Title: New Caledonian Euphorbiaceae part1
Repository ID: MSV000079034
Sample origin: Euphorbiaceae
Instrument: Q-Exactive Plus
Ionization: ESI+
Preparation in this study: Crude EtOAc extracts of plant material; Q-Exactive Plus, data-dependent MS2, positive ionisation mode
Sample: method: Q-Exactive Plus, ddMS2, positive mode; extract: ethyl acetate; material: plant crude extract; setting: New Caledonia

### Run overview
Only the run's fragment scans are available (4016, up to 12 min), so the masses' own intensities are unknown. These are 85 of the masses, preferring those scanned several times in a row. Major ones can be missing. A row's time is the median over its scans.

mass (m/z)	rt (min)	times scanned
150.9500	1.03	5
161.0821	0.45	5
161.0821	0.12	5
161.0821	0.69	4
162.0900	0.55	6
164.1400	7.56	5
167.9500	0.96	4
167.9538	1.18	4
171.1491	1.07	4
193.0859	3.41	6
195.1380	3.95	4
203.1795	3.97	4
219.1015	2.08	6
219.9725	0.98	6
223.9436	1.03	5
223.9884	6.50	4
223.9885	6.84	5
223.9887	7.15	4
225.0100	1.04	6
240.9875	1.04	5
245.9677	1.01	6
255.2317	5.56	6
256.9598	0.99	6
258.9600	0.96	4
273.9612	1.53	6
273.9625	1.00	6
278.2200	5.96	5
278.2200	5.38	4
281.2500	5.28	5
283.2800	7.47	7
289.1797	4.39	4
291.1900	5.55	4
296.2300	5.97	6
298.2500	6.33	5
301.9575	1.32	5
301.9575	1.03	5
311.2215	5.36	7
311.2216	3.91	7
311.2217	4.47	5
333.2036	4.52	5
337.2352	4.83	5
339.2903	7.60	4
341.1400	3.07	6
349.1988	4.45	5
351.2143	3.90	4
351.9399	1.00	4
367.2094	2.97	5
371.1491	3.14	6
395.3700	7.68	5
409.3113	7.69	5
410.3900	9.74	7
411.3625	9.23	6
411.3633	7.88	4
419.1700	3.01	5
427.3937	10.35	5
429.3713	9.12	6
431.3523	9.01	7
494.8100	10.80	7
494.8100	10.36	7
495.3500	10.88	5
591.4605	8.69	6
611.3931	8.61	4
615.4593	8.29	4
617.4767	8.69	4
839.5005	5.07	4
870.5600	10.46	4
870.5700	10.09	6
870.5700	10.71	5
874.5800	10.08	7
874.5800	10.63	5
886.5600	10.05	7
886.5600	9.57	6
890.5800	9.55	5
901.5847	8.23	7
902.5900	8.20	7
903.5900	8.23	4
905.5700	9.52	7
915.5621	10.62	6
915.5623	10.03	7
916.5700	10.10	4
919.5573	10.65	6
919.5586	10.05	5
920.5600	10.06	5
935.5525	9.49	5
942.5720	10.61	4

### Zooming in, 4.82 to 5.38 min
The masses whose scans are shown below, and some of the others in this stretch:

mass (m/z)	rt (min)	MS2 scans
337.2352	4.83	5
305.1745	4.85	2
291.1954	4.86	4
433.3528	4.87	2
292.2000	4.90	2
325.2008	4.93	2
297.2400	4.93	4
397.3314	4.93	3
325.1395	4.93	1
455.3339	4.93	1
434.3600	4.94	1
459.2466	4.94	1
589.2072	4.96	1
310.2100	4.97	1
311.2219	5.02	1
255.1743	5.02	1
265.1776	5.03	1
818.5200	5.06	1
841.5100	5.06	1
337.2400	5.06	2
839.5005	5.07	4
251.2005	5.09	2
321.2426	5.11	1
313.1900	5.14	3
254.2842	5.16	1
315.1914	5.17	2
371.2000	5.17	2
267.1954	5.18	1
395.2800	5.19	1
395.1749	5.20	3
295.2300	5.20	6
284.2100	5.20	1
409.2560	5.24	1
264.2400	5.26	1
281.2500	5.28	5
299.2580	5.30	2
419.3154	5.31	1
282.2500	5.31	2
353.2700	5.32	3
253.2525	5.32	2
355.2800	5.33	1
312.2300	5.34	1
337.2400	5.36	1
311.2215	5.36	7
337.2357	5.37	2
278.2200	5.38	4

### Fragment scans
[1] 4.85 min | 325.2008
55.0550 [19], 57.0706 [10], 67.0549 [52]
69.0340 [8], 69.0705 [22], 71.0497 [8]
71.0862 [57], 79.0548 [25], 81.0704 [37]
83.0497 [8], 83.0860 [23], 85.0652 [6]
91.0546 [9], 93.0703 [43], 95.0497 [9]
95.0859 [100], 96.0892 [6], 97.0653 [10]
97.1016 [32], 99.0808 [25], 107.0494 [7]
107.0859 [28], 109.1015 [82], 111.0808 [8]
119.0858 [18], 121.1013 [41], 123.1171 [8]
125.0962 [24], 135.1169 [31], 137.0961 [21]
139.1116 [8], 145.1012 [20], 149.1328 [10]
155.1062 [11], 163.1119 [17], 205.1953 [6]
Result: Small ions: 149.1328 C11H17+, 145.1012 C11H13+, 135.1169 C10H15+, 125.0962 C8H13O+, 123.1171 C9H15+, 119.0858 C9H11+, 111.0808 C7H11O+, 109.1015 C8H13+, 107.0859 C8H11+, 107.0494 C7H7O+, 99.0808 C6H11O+, 97.1016 C7H13+, 97.0653 C6H9O+, 95.0859 C7H11+, 95.0497 C6H7O+, 93.0703 C7H9+, 91.0546 C7H7+, 85.0652 C5H9O+, 83.0860 C6H11+, 83.0497 C5H7O+, 81.0704 C6H9+, 79.0548 C6H7+, 71.0862 C5H11+, 71.0497 C4H7O+, 69.0705 C5H9+, 69.0340 C4H5O+, 67.0549 C5H7+, 57.0706 C4H9+, 55.0550 C4H7+.

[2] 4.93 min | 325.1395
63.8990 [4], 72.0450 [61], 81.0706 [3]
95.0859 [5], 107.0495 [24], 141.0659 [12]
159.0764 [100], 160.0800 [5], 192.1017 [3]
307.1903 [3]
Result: Small ions: 159.0764 C6H11N2O3+, 141.0659 C6H9N2O2+, 107.0495 C7H7O+, 72.0450 C3H6NO+.

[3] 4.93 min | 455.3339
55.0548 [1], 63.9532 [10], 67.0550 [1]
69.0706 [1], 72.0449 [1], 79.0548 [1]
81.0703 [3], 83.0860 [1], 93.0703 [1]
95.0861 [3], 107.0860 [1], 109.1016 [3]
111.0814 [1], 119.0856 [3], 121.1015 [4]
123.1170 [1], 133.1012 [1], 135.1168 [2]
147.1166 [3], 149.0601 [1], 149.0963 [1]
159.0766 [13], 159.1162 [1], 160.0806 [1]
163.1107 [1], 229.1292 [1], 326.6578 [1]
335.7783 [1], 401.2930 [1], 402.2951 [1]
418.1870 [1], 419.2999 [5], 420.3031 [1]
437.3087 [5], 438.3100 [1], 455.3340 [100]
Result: Small ions: 159.0766 C6H11N2O3+, 149.0963 C10H13O+, 147.1166 C11H15+, 135.1168 C10H15+, 133.1012 C10H13+, 123.1170 C9H15+, 119.0856 C9H11+, 111.0814 C7H11O+, 109.1016 C8H13+, 107.0860 C8H11+, 95.0861 C7H11+, 93.0703 C7H9+, 83.0860 C6H11+, 81.0703 C6H9+, 79.0548 C6H7+, 72.0449 C3H6NO+, 69.0706 C5H9+, 67.0550 C5H7+, 55.0548 C4H7+.

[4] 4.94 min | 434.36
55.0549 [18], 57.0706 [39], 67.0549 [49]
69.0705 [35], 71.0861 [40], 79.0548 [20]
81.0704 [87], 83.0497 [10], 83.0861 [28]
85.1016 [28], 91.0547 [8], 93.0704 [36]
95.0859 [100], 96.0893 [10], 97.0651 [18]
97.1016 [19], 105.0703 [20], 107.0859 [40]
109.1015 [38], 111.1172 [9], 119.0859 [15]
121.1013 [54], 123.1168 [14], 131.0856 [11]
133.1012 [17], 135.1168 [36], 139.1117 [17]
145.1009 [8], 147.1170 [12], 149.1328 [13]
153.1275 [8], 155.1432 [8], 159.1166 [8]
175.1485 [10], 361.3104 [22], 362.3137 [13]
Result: Small ions: 159.1166 C12H15+, 155.1432 C10H19O+, 149.1328 C11H17+, 147.1170 C11H15+, 145.1009 C11H13+, 135.1168 C10H15+, 133.1012 C10H13+, 131.0856 C10H11+, 123.1168 C9H15+, 119.0859 C9H11+, 111.1172 C8H15+, 109.1015 C8H13+, 107.0859 C8H11+, 105.0703 C8H9+, 97.1016 C7H13+, 97.0651 C6H9O+, 95.0859 C7H11+, 93.0704 C7H9+, 91.0547 C7H7+, 85.1016 C6H13+, 83.0861 C6H11+, 83.0497 C5H7O+, 81.0704 C6H9+, 79.0548 C6H7+, 71.0861 C5H11+, 69.0705 C5H9+, 67.0549 C5H7+, 57.0706 C4H9+, 55.0549 C4H7+.

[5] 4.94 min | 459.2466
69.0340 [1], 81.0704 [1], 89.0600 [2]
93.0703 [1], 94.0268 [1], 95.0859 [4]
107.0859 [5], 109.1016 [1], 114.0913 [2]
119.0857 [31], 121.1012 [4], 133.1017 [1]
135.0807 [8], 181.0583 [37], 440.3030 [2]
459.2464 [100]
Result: Small ions: 135.0807 C9H11O+, 119.0857 C9H11+, 107.0859 C8H11+, 95.0859 C7H11+.

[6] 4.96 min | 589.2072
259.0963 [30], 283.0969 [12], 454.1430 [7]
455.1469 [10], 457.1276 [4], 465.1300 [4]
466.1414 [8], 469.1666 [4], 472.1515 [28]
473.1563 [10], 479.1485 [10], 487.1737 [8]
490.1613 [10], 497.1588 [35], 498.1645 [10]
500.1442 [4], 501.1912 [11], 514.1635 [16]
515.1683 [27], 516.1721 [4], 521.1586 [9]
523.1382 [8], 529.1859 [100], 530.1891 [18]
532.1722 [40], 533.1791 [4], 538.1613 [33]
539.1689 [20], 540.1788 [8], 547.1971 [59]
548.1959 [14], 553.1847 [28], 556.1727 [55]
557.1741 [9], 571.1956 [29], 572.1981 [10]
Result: Not annotated.

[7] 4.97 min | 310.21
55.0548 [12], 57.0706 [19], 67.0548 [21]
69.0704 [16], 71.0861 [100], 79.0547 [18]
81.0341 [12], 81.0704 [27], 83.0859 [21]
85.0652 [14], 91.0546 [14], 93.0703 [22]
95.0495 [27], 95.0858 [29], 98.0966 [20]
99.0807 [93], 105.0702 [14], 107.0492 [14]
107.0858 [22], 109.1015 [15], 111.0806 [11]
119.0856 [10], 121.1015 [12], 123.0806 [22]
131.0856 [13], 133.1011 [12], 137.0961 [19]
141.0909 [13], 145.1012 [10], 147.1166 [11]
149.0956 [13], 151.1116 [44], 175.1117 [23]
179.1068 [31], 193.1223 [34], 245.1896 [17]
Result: Small ions: 111.0806 C7H11O+, 109.1015 C8H13+, 107.0858 C8H11+, 105.0702 C8H9+, 99.0807 C6H11O+, 98.0966 C6H12N+, 95.0858 C7H11+, 95.0495 C6H7O+, 93.0703 C7H9+, 91.0546 C7H7+, 85.0652 C5H9O+, 83.0859 C6H11+, 81.0704 C6H9+, 81.0341 C5H5O+, 79.0547 C6H7+, 71.0861 C5H11+, 69.0704 C5H9+, 67.0548 C5H7+, 57.0706 C4H9+, 55.0548 C4H7+.

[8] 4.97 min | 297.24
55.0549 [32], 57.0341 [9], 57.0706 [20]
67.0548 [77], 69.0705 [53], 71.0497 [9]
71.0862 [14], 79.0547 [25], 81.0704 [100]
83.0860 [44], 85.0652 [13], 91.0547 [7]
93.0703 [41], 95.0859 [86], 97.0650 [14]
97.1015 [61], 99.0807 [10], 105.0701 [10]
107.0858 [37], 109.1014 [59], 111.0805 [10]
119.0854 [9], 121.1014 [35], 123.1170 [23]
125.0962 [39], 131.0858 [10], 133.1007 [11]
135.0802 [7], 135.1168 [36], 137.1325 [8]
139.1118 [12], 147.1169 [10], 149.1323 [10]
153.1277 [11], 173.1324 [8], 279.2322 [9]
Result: Small ions: 97.1015 C7H13+, 97.0650 C6H9O+, 95.0859 C7H11+, 93.0703 C7H9+, 91.0547 C7H7+, 85.0652 C5H9O+, 83.0860 C6H11+, 81.0704 C6H9+, 79.0547 C6H7+, 71.0862 C5H11+, 71.0497 C4H7O+, 69.0705 C5H9+, 67.0548 C5H7+, 57.0706 C4H9+, 57.0341 C3H5O+, 55.0549 C4H7+.

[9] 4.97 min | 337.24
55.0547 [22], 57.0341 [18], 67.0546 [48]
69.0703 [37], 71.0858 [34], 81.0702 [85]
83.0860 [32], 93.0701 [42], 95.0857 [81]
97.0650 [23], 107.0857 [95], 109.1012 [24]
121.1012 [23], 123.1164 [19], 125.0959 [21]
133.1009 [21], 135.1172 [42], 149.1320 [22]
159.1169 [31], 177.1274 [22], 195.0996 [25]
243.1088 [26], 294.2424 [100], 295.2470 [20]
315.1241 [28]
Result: Small ions: 159.1169 C12H15+, 149.1320 C11H17+, 135.1172 C10H15+, 133.1009 C10H13+, 123.1164 C9H15+, 109.1012 C8H13+, 107.0857 C8H11+, 97.0650 C6H9O+, 95.0857 C7H11+, 93.0701 C7H9+, 83.0860 C6H11+, 81.0702 C6H9+, 71.0858 C5H11+, 69.0703 C5H9+, 67.0546 C5H7+, 57.0341 C3H5O+, 55.0547 C4H7+.

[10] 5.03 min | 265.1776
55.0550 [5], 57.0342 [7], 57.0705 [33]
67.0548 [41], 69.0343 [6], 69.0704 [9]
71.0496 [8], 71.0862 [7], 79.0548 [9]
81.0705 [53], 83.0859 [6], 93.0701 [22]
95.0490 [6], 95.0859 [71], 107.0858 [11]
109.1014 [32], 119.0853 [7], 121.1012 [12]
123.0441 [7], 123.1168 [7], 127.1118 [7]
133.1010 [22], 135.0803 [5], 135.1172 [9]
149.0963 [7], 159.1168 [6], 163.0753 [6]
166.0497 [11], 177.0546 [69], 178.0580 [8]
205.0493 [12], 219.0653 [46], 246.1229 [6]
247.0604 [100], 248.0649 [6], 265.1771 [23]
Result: Small ions: 123.1168 C9H15+, 109.1014 C8H13+, 95.0859 C7H11+, 83.0859 C6H11+, 81.0705 C6H9+, 71.0862 C5H11+, 71.0496 C4H7O+, 69.0704 C5H9+, 69.0343 C4H5O+, 67.0548 C5H7+, 57.0705 C4H9+, 57.0342 C3H5O+, 55.0550 C4H7+.

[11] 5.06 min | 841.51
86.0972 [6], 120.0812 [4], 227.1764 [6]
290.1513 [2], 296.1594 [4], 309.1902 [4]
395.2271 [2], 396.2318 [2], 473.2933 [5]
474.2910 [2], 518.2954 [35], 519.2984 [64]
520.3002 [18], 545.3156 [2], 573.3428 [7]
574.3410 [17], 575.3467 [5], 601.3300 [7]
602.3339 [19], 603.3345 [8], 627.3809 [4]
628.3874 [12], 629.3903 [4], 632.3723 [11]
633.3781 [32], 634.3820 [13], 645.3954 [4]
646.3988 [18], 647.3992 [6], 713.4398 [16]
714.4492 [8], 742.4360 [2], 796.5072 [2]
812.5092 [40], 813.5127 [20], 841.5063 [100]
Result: Small ions: 120.0812 C8H10N+, 86.0972 C5H12N+.

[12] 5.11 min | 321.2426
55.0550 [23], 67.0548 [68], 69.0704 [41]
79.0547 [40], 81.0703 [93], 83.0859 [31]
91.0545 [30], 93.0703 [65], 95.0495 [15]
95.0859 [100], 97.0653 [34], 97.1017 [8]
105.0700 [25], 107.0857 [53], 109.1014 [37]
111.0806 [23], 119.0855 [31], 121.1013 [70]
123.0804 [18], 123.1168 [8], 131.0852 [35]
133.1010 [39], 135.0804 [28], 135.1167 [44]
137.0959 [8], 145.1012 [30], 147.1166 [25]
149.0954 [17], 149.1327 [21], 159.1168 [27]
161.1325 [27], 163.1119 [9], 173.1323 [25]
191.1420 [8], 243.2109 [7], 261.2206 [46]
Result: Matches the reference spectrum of 5-(1,2,4a,5-tetramethyl-7-oxo-3,4,8,8a-tetrahydro-2H-naphthalen-1-yl)-3-methylpentanoic acid. Formula C20H32O3, ion [M+H]+, structure CC1=CC(=O)CC2C1(C)CCC(C)C2(C)CCC(C)CC(=O)O. Ambiguous: Grindelic acid (CC1=CCC2C(C)(C)CCCC2(C)C12CCC(C)(CC(=O)O)O2) fits too.
Peak formulas, by exact mass: 55.0550 C4H7+; 67.0548 C5H7+; 69.0704 C5H9+; 79.0547 C6H7+; 81.0703 C6H9+; 83.0859 C6H11+; 91.0545 C7H7+; 93.0703 C7H9+; 95.0495 C6H7O+; 95.0859 C7H11+; 97.0653 C6H9O+; 97.1017 C7H13+; 105.0700 C8H9+; 107.0857 C8H11+; 109.1014 C8H13+; 111.0806 C7H11O+; 119.0855 C9H11+; 123.0804 C8H11O+; 123.1168 C9H15+; 131.0852 C10H11+; 133.1010 C10H13+; 135.0804 C9H11O+; 135.1167 C10H15+; 137.0959 C9H13O+; 145.1012 C11H13+; 147.1166 C11H15+; 149.0954 C10H13O+; 149.1327 C11H17+; 159.1168 C12H15+; 161.1325 C12H17+; 163.1119 C11H15O+; 173.1323 C13H17+

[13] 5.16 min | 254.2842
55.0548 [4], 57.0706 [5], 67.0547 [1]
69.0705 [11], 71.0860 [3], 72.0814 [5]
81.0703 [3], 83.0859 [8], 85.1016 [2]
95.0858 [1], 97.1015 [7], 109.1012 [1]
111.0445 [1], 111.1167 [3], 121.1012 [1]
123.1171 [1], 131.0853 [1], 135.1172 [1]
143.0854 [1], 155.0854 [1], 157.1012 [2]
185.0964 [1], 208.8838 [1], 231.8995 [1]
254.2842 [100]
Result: Formula C17H35N, ion [M+H]+. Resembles 2-methyl-6-undecylpiperidine (C(CCCC)CCCCCCC1CCCC(C)N1) but not peak for peak; possibly an isomer. Chain, branch and double-bond positions are not determined.
Peak formulas, by exact mass: 55.0548 C4H7+; 57.0706 C4H9+; 69.0705 C5H9+; 71.0860 C5H11+; 83.0859 C6H11+; 85.1016 C6H13+; 97.1015 C7H13+; 111.1167 C8H15+; 254.2842 precursor

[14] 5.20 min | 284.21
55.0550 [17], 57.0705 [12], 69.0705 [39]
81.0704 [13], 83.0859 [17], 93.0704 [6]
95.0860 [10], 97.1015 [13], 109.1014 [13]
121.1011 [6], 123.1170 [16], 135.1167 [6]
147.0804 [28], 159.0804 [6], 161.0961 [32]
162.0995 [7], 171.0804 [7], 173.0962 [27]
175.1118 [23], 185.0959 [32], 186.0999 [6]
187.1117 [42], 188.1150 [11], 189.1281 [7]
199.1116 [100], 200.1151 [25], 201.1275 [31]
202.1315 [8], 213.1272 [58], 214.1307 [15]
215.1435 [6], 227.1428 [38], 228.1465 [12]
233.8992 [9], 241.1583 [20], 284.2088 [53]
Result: Small ions: 135.1167 C10H15+, 123.1170 C9H15+, 109.1014 C8H13+, 97.1015 C7H13+, 95.0860 C7H11+, 93.0704 C7H9+, 83.0859 C6H11+, 81.0704 C6H9+, 69.0705 C5H9+, 57.0705 C4H9+, 55.0550 C4H7+.

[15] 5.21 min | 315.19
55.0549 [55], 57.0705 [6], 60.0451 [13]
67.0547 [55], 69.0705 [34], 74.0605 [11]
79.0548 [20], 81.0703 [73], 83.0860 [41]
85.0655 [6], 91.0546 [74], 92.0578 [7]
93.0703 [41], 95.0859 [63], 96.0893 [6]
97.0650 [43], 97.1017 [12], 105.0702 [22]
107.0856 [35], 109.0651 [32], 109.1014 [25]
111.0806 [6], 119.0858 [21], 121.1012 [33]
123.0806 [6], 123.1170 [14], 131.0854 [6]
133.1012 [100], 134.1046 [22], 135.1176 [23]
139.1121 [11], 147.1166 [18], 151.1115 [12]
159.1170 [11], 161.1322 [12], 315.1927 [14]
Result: Small ions: 161.1322 C12H17+, 159.1170 C12H15+, 147.1166 C11H15+, 139.1121 C9H15O+, 135.1176 C10H15+, 133.1012 C10H13+, 131.0854 C10H11+, 123.1170 C9H15+, 123.0806 C8H11O+, 119.0858 C9H11+, 111.0806 C7H11O+, 109.1014 C8H13+, 109.0651 C7H9O+, 107.0856 C8H11+, 105.0702 C8H9+, 97.1017 C7H13+, 97.0650 C6H9O+, 95.0859 C7H11+, 93.0703 C7H9+, 91.0546 C7H7+, 85.0655 C5H9O+, 83.0860 C6H11+, 81.0703 C6H9+, 79.0548 C6H7+, 74.0605 C3H8NO+, 69.0705 C5H9+, 67.0547 C5H7+, 60.0451 C2H6NO+, 57.0705 C4H9+, 55.0549 C4H7+. Often a marker: 91.0546 (benzyl or tropylium); isomers are possible.

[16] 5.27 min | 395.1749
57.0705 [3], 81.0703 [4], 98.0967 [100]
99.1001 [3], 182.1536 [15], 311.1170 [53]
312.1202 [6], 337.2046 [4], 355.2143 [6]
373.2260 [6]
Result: Small ions: 98.0967 C6H12N+.

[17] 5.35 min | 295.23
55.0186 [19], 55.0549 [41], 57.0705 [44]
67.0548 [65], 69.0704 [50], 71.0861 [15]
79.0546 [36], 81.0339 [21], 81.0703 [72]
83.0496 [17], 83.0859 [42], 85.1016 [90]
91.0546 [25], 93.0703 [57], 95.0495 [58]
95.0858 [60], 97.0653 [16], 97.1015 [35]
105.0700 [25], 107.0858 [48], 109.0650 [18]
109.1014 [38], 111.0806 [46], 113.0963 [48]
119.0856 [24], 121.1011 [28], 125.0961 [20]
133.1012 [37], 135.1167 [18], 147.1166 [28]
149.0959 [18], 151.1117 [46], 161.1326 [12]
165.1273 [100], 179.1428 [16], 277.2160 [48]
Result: Small ions: 95.0858 C7H11+, 95.0495 C6H7O+, 93.0703 C7H9+, 91.0546 C7H7+, 85.1016 C6H13+, 83.0859 C6H11+, 83.0496 C5H7O+, 81.0703 C6H9+, 81.0339 C5H5O+, 79.0546 C6H7+, 71.0861 C5H11+, 69.0704 C5H9+, 67.0548 C5H7+, 57.0705 C4H9+, 55.0549 C4H7+, 55.0186 C3H3O+. Often a marker: 91.0546 (benzyl or tropylium); isomers are possible.

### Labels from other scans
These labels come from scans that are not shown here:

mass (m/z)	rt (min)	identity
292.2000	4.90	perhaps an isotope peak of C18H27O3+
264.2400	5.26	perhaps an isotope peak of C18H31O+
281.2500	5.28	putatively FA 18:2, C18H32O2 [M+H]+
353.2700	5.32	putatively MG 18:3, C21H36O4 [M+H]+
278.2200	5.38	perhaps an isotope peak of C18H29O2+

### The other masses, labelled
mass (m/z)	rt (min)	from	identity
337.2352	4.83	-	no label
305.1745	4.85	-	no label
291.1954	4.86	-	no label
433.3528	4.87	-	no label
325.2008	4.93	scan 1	no label
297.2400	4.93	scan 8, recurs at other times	no label (perhaps background, or a peak's tail)
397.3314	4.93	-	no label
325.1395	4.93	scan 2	no label
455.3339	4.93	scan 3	no label
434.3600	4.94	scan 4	no label
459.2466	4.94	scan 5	no label
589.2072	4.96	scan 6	no label
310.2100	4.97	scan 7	no label
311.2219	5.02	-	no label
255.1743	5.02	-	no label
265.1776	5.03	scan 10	no label
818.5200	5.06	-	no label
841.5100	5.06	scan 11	no label
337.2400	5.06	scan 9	no label
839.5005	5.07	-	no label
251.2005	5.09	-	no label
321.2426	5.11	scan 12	putatively 5-(1,2,4a,5-tetramethyl-7-oxo-3,4,8,8a-tetrahydro-2H-naphthalen-1-yl)-3-methylpentanoic acid or an isomer, C20H32O3 [M+H]+
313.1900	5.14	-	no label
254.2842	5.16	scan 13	tentatively 2-methyl-6-undecylpiperidine or an isomer, C17H35N [M+H]+
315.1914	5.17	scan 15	no label
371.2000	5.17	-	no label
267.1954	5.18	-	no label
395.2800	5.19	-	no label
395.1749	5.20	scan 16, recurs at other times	no label (perhaps background, or a peak's tail)
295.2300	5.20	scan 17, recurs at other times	no label (perhaps background, or a peak's tail)
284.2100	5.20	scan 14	no label
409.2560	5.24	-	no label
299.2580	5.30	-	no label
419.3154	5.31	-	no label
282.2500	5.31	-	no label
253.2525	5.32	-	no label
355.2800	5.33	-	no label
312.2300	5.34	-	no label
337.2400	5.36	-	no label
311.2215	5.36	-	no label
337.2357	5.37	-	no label